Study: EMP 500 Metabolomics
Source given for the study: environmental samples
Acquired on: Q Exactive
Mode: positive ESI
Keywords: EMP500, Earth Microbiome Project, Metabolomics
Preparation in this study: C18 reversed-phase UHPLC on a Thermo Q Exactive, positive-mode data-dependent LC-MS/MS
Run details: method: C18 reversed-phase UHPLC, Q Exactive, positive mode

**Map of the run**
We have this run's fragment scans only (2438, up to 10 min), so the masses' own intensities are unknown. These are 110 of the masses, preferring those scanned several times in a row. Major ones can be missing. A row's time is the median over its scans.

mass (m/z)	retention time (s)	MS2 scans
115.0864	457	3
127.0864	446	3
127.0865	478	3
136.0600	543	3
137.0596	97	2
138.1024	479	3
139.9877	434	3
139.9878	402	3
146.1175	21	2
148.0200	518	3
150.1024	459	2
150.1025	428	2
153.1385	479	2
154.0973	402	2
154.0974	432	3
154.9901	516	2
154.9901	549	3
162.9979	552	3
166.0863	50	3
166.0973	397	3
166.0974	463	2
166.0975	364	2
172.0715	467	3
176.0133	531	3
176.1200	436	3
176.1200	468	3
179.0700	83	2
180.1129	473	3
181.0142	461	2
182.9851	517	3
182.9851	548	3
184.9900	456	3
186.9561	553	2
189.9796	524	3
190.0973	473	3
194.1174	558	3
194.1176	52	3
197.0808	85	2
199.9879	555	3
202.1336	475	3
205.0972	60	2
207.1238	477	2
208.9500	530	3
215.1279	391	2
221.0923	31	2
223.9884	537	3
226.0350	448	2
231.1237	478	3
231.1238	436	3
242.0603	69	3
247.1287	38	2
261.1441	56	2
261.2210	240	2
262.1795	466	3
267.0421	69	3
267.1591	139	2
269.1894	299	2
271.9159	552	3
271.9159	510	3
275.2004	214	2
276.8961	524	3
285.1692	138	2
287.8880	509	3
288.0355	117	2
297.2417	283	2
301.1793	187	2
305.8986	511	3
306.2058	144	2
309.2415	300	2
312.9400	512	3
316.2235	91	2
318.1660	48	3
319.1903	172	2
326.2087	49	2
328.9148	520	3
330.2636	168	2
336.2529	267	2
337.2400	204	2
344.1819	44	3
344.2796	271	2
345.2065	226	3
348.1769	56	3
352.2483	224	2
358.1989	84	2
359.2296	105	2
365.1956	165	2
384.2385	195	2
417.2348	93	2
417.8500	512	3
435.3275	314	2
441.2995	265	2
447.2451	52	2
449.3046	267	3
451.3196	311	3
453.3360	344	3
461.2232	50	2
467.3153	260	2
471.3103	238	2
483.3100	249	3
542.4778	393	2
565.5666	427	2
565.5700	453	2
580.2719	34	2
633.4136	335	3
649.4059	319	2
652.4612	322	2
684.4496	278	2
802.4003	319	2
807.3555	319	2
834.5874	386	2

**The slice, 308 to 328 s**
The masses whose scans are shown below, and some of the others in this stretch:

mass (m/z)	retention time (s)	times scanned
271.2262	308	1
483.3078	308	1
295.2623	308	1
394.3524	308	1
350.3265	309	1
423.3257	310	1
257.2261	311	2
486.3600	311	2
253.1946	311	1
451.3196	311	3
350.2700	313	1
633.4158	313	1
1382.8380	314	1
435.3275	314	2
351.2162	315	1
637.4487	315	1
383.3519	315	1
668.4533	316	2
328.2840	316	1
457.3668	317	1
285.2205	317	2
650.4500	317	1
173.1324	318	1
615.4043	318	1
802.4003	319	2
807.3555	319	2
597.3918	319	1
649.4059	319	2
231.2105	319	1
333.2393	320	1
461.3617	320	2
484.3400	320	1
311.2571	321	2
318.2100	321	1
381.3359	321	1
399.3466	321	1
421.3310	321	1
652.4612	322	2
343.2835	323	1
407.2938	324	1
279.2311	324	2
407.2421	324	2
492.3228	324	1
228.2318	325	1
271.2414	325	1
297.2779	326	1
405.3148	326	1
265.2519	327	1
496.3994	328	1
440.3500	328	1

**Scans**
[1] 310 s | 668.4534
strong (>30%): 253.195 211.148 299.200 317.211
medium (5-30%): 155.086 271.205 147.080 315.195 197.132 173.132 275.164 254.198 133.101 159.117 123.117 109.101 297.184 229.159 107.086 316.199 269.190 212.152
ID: Tentative composition C40H62NO7+.
Fragment ions:
  317.211 = C20H29O3+
  315.195 = C20H27O3+
  299.200 = C20H27O2+
  297.184 = C20H25O2+
  275.164 = C17H23O3+
  271.205 = C19H27O+
  269.190 = C19H25O+
  253.195 = C19H25+
  229.159 = C16H21O+
  211.148 = C16H19+
  197.132 = C15H17+
  173.132 = C13H17+
  155.086 = C12H11+
  147.080 = C10H11O+
  123.117 = C9H15+
  109.101 = C8H13+
  107.086 = C8H11+

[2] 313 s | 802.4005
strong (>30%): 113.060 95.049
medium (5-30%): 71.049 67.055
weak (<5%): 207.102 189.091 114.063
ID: By mass alone: 71.049 C4H7O+, 67.055 C5H7+.

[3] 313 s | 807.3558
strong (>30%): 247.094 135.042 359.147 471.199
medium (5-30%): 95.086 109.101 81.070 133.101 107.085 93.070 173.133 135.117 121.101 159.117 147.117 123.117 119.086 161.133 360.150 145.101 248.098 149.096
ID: By mass alone: 173.133 C13H17+, 161.133 C12H17+, 123.117 C9H15+, 119.086 C9H11+, 109.101 C8H13+, 107.085 C8H11+, 95.086 C7H11+, 93.070 C7H9+, 81.070 C6H9+.

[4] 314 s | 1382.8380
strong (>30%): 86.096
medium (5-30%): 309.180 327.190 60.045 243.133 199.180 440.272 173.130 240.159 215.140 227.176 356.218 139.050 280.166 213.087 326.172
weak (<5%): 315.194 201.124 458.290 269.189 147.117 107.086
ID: By mass alone: 139.050 C6H7N2O2+, 86.096 C5H12N+, 60.045 C2H6NO+.

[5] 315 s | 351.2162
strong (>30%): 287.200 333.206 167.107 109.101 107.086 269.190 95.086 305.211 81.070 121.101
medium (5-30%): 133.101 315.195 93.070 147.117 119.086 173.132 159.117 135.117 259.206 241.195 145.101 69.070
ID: Ion C20H31O5+, likely [M+H]+ of C20H30O5; structure open.
Fragment ions:
  333.206 = C20H29O4+ (loss of H2O)
  315.195 = C20H27O3+ (loss of 2 H2O)
  305.211 = C19H29O3+ (loss of CH2O2)
  287.200 = C19H27O2+ (loss of CH2O2 + H2O)
  269.190 = C19H25O+
  259.206 = C18H27O+ (loss of C2H4O4)
  241.195 = C18H25+
  173.132 = C13H17+
  167.107 = C10H15O2+
  119.086 = C9H11+
  109.101 = C8H13+
  107.086 = C8H11+
  95.086 = C7H11+
  93.070 = C7H9+
  81.070 = C6H9+
  69.070 = C5H9+

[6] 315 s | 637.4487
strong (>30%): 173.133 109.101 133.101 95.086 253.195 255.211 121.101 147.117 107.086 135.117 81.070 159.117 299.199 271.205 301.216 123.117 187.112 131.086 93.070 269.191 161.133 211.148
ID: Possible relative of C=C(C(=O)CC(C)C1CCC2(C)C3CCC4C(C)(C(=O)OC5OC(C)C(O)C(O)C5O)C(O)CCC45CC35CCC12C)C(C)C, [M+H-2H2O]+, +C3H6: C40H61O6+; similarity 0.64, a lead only. Tentative formulas, best first: C40H61O6+ 0.10. By mass alone: 173.133 C13H17+, 161.133 C12H17+, 131.086 C10H11+, 123.117 C9H15+, 109.101 C8H13+, 107.086 C8H11+, 95.086 C7H11+, 93.070 C7H9+, 81.070 C6H9+.

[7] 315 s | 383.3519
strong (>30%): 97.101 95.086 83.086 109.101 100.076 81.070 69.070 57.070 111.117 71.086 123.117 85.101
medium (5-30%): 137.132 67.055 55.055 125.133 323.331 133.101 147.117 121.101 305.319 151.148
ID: Ion C24H47O3+, likely [M+H]+ of C24H46O3; structure open.
Fragment ions:
  323.331 = C22H43O+ (loss of C2H4O2)
  305.319 = C22H41+ (loss of C2H6O3)
  151.148 = C11H19+
  137.132 = C10H17+
  125.133 = C9H17+
  123.117 = C9H15+
  111.117 = C8H15+
  109.101 = C8H13+
  97.101 = C7H13+
  95.086 = C7H11+
  85.101 = C6H13+
  83.086 = C6H11+
  81.070 = C6H9+
  71.086 = C5H11+
  69.070 = C5H9+
  67.055 = C5H7+
  57.070 = C4H9+
  55.055 = C4H7+

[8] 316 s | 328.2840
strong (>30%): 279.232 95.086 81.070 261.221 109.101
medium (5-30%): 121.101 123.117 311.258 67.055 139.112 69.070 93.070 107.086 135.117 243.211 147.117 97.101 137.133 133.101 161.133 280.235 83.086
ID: Ion C19H38NO3+, likely [M+NH4]+ of C19H34O3; structure open.
Fragment ions:
  311.258 = C19H35O3+ (loss of NH3)
  279.232 = C18H31O2+
  261.221 = C18H29O+
  243.211 = C18H27+
  161.133 = C12H17+
  139.112 = C9H15O+
  137.133 = C10H17+
  123.117 = C9H15+
  109.101 = C8H13+
  107.086 = C8H11+
  97.101 = C7H13+
  95.086 = C7H11+
  93.070 = C7H9+
  83.086 = C6H11+
  81.070 = C6H9+
  69.070 = C5H9+
  67.055 = C5H7+

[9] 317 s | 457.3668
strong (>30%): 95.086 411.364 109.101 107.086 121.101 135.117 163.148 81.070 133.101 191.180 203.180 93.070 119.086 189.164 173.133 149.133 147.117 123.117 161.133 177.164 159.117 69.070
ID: Ion C30H49O3+, likely [M+H]+ of C30H48O3; structure open. Likely class: Prenol lipids.
Fragment ions:
  411.364 = C29H47O+ (loss of CH2O2)
  203.180 = C15H23+
  191.180 = C14H23+
  189.164 = C14H21+
  177.164 = C13H21+
  173.133 = C13H17+
  163.148 = C12H19+
  161.133 = C12H17+
  149.133 = C11H17+
  123.117 = C9H15+
  119.086 = C9H11+
  109.101 = C8H13+
  107.086 = C8H11+
  95.086 = C7H11+
  93.070 = C7H9+
  81.070 = C6H9+
  69.070 = C5H9+
Candidates for C30H48O3 [M+H]+, with the chance of each:
  Oleanolic acid, CC1(C)CCC2(C(=O)O)CCC3(C)C(=CCC4C5(C)CCC(O)C(C)(C)C5CCC43C)C2C1 0.06
  Betulinic Acid, C=C(C)C1CCC2(C(=O)O)CCC3(C)C(CCC4C5(C)CCC(O)C(C)(C)C5CCC43C)C12 0.05
  C=C(C)C1CCC2(OC=O)CCC3(C)C(CCC4C5(C)CCC(O)C(C)(C)C5CCC43C)C12 0.04
  Ursolic acid, CC1CCC2(C(=O)O)CCC3(C)C(=CCC4C5(C)CCC(O)C(C)(C)C5CCC43C)C2C1C 0.04
  CC1CCC2(C)CCC3(C(=O)O)C(=CCC4C5(C)CCC(O)C(C)(C)C5CCC43C)C2C1C 0.04
  something else 0.77

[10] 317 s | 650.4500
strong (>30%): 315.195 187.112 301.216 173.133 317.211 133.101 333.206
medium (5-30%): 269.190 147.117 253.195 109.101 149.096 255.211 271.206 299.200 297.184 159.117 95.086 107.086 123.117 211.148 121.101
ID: Tentative formulas, best first: C33H64NO11+ 0.12. By mass alone: 173.133 C13H17+, 149.096 C10H13O+, 123.117 C9H15+, 109.101 C8H13+, 107.086 C8H11+, 95.086 C7H11+.

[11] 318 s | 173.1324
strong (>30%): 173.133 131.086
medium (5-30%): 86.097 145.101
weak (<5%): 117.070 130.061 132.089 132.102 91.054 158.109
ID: Losses from the precursor: C3H6 to 131.086. By mass alone: 131.086 C10H11+.

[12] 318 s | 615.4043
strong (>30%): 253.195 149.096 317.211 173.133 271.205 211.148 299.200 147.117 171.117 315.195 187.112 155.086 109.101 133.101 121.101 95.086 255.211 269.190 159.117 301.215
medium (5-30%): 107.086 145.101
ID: Tentative composition C40H55O5+. Another ion of the same compound would help confirm this.
Fragment ions:
  317.211 = C20H29O3+
  315.195 = C20H27O3+
  301.215 = C20H29O2+
  299.200 = C20H27O2+
  271.205 = C19H27O+
  269.190 = C19H25O+
  255.211 = C19H27+
  253.195 = C19H25+
  211.148 = C16H19+
  187.112 = C13H15O+
  173.133 = C13H17+
  171.117 = C13H15+
  155.086 = C12H11+
  149.096 = C10H13O+
  109.101 = C8H13+
  107.086 = C8H11+
  95.086 = C7H11+

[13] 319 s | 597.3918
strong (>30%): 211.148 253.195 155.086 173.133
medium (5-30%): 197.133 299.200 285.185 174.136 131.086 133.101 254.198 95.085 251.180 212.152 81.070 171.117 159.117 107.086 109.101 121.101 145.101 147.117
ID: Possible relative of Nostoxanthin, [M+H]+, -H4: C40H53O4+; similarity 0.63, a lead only. By mass alone: 173.133 C13H17+, 171.117 C13H15+, 155.086 C12H11+, 131.086 C10H11+, 109.101 C8H13+, 107.086 C8H11+, 95.085 C7H11+, 81.070 C6H9+.

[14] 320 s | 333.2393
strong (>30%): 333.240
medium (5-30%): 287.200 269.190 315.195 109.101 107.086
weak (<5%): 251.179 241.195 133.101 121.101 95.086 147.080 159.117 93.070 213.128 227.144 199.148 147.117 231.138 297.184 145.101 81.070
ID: Elutes with scan 8, and the two masses fit one molecule, C19H34O3, as [M+NH4]+ there and [M+Na]+ here. That would make the ion C19H34NaO3+.

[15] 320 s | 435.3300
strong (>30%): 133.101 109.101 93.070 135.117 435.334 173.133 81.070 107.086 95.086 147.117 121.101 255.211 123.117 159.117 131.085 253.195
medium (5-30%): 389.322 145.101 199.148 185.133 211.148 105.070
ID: Tentative composition C23H47O7+. Another ion of the same compound would help confirm this.
Fragment ions:
  435.334 = precursor
  211.148 = C16H19+
  199.148 = C15H19+
  185.133 = C14H17+
  173.133 = C13H17+
  131.085 = C10H11+
  123.117 = C9H15+
  109.101 = C8H13+
  107.086 = C8H11+
  105.070 = C8H9+
  95.086 = C7H11+
  93.070 = C7H9+
  81.070 = C6H9+

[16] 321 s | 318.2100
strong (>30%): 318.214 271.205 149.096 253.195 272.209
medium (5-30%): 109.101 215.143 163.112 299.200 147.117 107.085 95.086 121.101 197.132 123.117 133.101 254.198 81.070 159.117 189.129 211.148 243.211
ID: By mass alone: 123.117 C9H15+, 109.101 C8H13+, 107.085 C8H11+, 95.086 C7H11+, 81.070 C6H9+.

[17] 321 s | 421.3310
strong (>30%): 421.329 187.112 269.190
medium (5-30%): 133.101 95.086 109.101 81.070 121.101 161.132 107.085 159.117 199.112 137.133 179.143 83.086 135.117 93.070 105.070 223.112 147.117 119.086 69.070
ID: Tentative composition C26H45O4+.
Fragment ions:
  421.329 = precursor
  199.112 = C14H15O+
  187.112 = C13H15O+
  179.143 = C12H19O+
  161.132 = C12H17+
  137.133 = C10H17+
  119.086 = C9H11+
  109.101 = C8H13+
  107.085 = C8H11+
  105.070 = C8H9+
  95.086 = C7H11+
  93.070 = C7H9+
  83.086 = C6H11+
  81.070 = C6H9+
  69.070 = C5H9+
Candidates for C26H44O4 [M+H]+, with the chance of each:
  Obeticholic acid, CCC1C(O)C2C3CCC(C(C)CCC(=O)O)C3(C)CCC2C2(C)CCC(O)CC12 0.10
  something else 0.90

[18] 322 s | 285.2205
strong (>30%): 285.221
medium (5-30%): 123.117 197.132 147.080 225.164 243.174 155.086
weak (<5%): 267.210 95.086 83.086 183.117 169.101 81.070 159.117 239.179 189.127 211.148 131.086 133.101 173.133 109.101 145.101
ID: Ion C20H29O+, likely [M+H]+ of C20H28O; structure open.
Fragment ions:
  285.221 = precursor
  267.210 = C20H27+ (loss of H2O)
  243.174 = C17H23O+ (loss of C3H6)
  239.179 = C18H23+ (loss of C2H6O)
  225.164 = C17H21+ (loss of C3H8O)
  211.148 = C16H19+ (loss of C4H10O)
  197.132 = C15H17+ (loss of C5H12O)
  189.127 = C13H17O+ (loss of C7H12)
  183.117 = C14H15+
  173.133 = C13H17+
  169.101 = C13H13+
  155.086 = C12H11+
  147.080 = C10H11O+
  131.086 = C10H11+
  123.117 = C9H15+
  109.101 = C8H13+
  95.086 = C7H11+
  83.086 = C6H11+
  81.070 = C6H9+
Candidates for C20H28O [M+H]+, with the chance of each:
  7-Dehydroabietanone, CC(C)c1ccc2c(c1)C(=O)CC1C(C)(C)CCCC21C 0.49
  something else 0.51

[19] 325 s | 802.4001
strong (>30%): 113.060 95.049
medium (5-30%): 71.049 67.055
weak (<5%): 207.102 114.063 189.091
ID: By mass alone: 71.049 C4H7O+, 67.055 C5H7+.

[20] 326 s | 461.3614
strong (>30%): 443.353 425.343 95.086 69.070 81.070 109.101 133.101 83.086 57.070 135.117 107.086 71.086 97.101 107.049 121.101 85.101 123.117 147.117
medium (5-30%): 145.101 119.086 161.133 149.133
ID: The ion is C29H49O4+. Likely class: Steroids and steroid derivatives.
Fragment ions:
  443.353 = C29H47O3+ (loss of H2O)
  425.343 = C29H45O2+ (loss of 2 H2O)
  161.133 = C12H17+
  149.133 = C11H17+
  123.117 = C9H15+
  119.086 = C9H11+
  109.101 = C8H13+
  107.086 = C8H11+
  107.049 = C7H7O+
  97.101 = C7H13+
  95.086 = C7H11+
  85.101 = C6H13+
  83.086 = C6H11+
  81.070 = C6H9+
  71.086 = C5H11+
  69.070 = C5H9+
  57.070 = C4H9+

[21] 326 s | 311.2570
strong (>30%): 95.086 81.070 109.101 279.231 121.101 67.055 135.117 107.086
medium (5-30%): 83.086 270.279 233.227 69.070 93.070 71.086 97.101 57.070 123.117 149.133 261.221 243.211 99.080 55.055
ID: Comes out with scan 8, and the two masses fit one molecule, C19H34O3, as [M+NH4]+ there and [M+H]+ here. So this ion is probably C19H35O3+.
Fragment ions:
  279.231 = C18H31O2+ (loss of CH4O)
  261.221 = C18H29O+
  243.211 = C18H27+
  233.227 = C17H29+ (loss of C2H6O3)
  149.133 = C11H17+
  123.117 = C9H15+
  109.101 = C8H13+
  107.086 = C8H11+
  99.080 = C6H11O+
  97.101 = C7H13+
  95.086 = C7H11+
  93.070 = C7H9+
  83.086 = C6H11+
  81.070 = C6H9+
  71.086 = C5H11+
  69.070 = C5H9+
  67.055 = C5H7+
  57.070 = C4H9+
  55.055 = C4H7+

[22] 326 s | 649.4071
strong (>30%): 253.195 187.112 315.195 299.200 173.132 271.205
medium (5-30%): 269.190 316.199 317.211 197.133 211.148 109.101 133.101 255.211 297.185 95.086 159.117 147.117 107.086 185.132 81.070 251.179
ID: Tentative formulas, best first: C40H57O7+ 0.29. By mass alone: 173.132 C13H17+, 109.101 C8H13+, 107.086 C8H11+, 95.086 C7H11+, 81.070 C6H9+.

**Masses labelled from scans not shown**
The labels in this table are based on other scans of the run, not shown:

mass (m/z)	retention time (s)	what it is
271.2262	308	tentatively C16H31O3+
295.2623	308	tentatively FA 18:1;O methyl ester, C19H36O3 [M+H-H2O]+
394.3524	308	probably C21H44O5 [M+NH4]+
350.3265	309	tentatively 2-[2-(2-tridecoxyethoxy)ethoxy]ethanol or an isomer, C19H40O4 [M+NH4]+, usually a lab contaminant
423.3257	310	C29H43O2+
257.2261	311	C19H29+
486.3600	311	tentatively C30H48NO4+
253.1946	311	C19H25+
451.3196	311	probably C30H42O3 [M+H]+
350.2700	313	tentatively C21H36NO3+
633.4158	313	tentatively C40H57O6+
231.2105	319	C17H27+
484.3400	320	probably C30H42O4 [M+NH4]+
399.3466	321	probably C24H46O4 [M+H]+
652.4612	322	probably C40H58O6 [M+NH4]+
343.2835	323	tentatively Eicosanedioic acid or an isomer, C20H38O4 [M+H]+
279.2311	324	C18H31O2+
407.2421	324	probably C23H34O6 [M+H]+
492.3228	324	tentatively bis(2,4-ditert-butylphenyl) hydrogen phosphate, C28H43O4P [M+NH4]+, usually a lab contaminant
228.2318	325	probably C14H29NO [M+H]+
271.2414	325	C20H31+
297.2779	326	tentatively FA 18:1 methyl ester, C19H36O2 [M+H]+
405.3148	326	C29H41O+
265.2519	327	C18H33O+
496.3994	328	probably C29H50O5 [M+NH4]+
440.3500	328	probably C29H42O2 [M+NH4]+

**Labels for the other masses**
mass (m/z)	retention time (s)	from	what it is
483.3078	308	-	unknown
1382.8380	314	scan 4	unknown
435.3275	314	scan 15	tentatively C23H47O7+
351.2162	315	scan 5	probably C20H30O5 [M+H]+
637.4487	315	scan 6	unknown
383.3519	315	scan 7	probably C24H46O3 [M+H]+
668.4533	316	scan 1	tentatively C40H62NO7+
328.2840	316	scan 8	probably C19H34O3 [M+NH4]+
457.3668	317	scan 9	probably C30H48O3 [M+H]+
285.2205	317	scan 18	probably C20H28O [M+H]+
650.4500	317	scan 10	unknown
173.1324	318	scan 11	unknown
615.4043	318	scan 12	tentatively C40H55O5+
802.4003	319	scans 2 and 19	unknown
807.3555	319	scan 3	unknown
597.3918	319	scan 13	unknown
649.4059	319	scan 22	unknown
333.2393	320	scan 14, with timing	probably [M+Na]+ of the molecule that gives 328.2840 (C19H34O3)
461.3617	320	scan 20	C29H49O4+
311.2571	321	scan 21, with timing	probably [M+H]+ of the molecule that gives 328.2840 (C19H34O3)
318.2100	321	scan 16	unknown
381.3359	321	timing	probably [M+H-H2O]+ of the molecule that gives 399.3466 (C24H46O4)
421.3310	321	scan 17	tentatively C26H45O4+
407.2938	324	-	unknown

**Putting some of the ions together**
- At 316 s, 3 masses probably come from one molecule, C19H34O3: 328.2840 [M+NH4]+, 311.2571 [M+H]+ and 333.2393 [M+Na]+.
- At 321 s, 2 masses probably come from one molecule, C24H46O4: 399.3466 [M+H]+ and 381.3359 [M+H-H2O]+.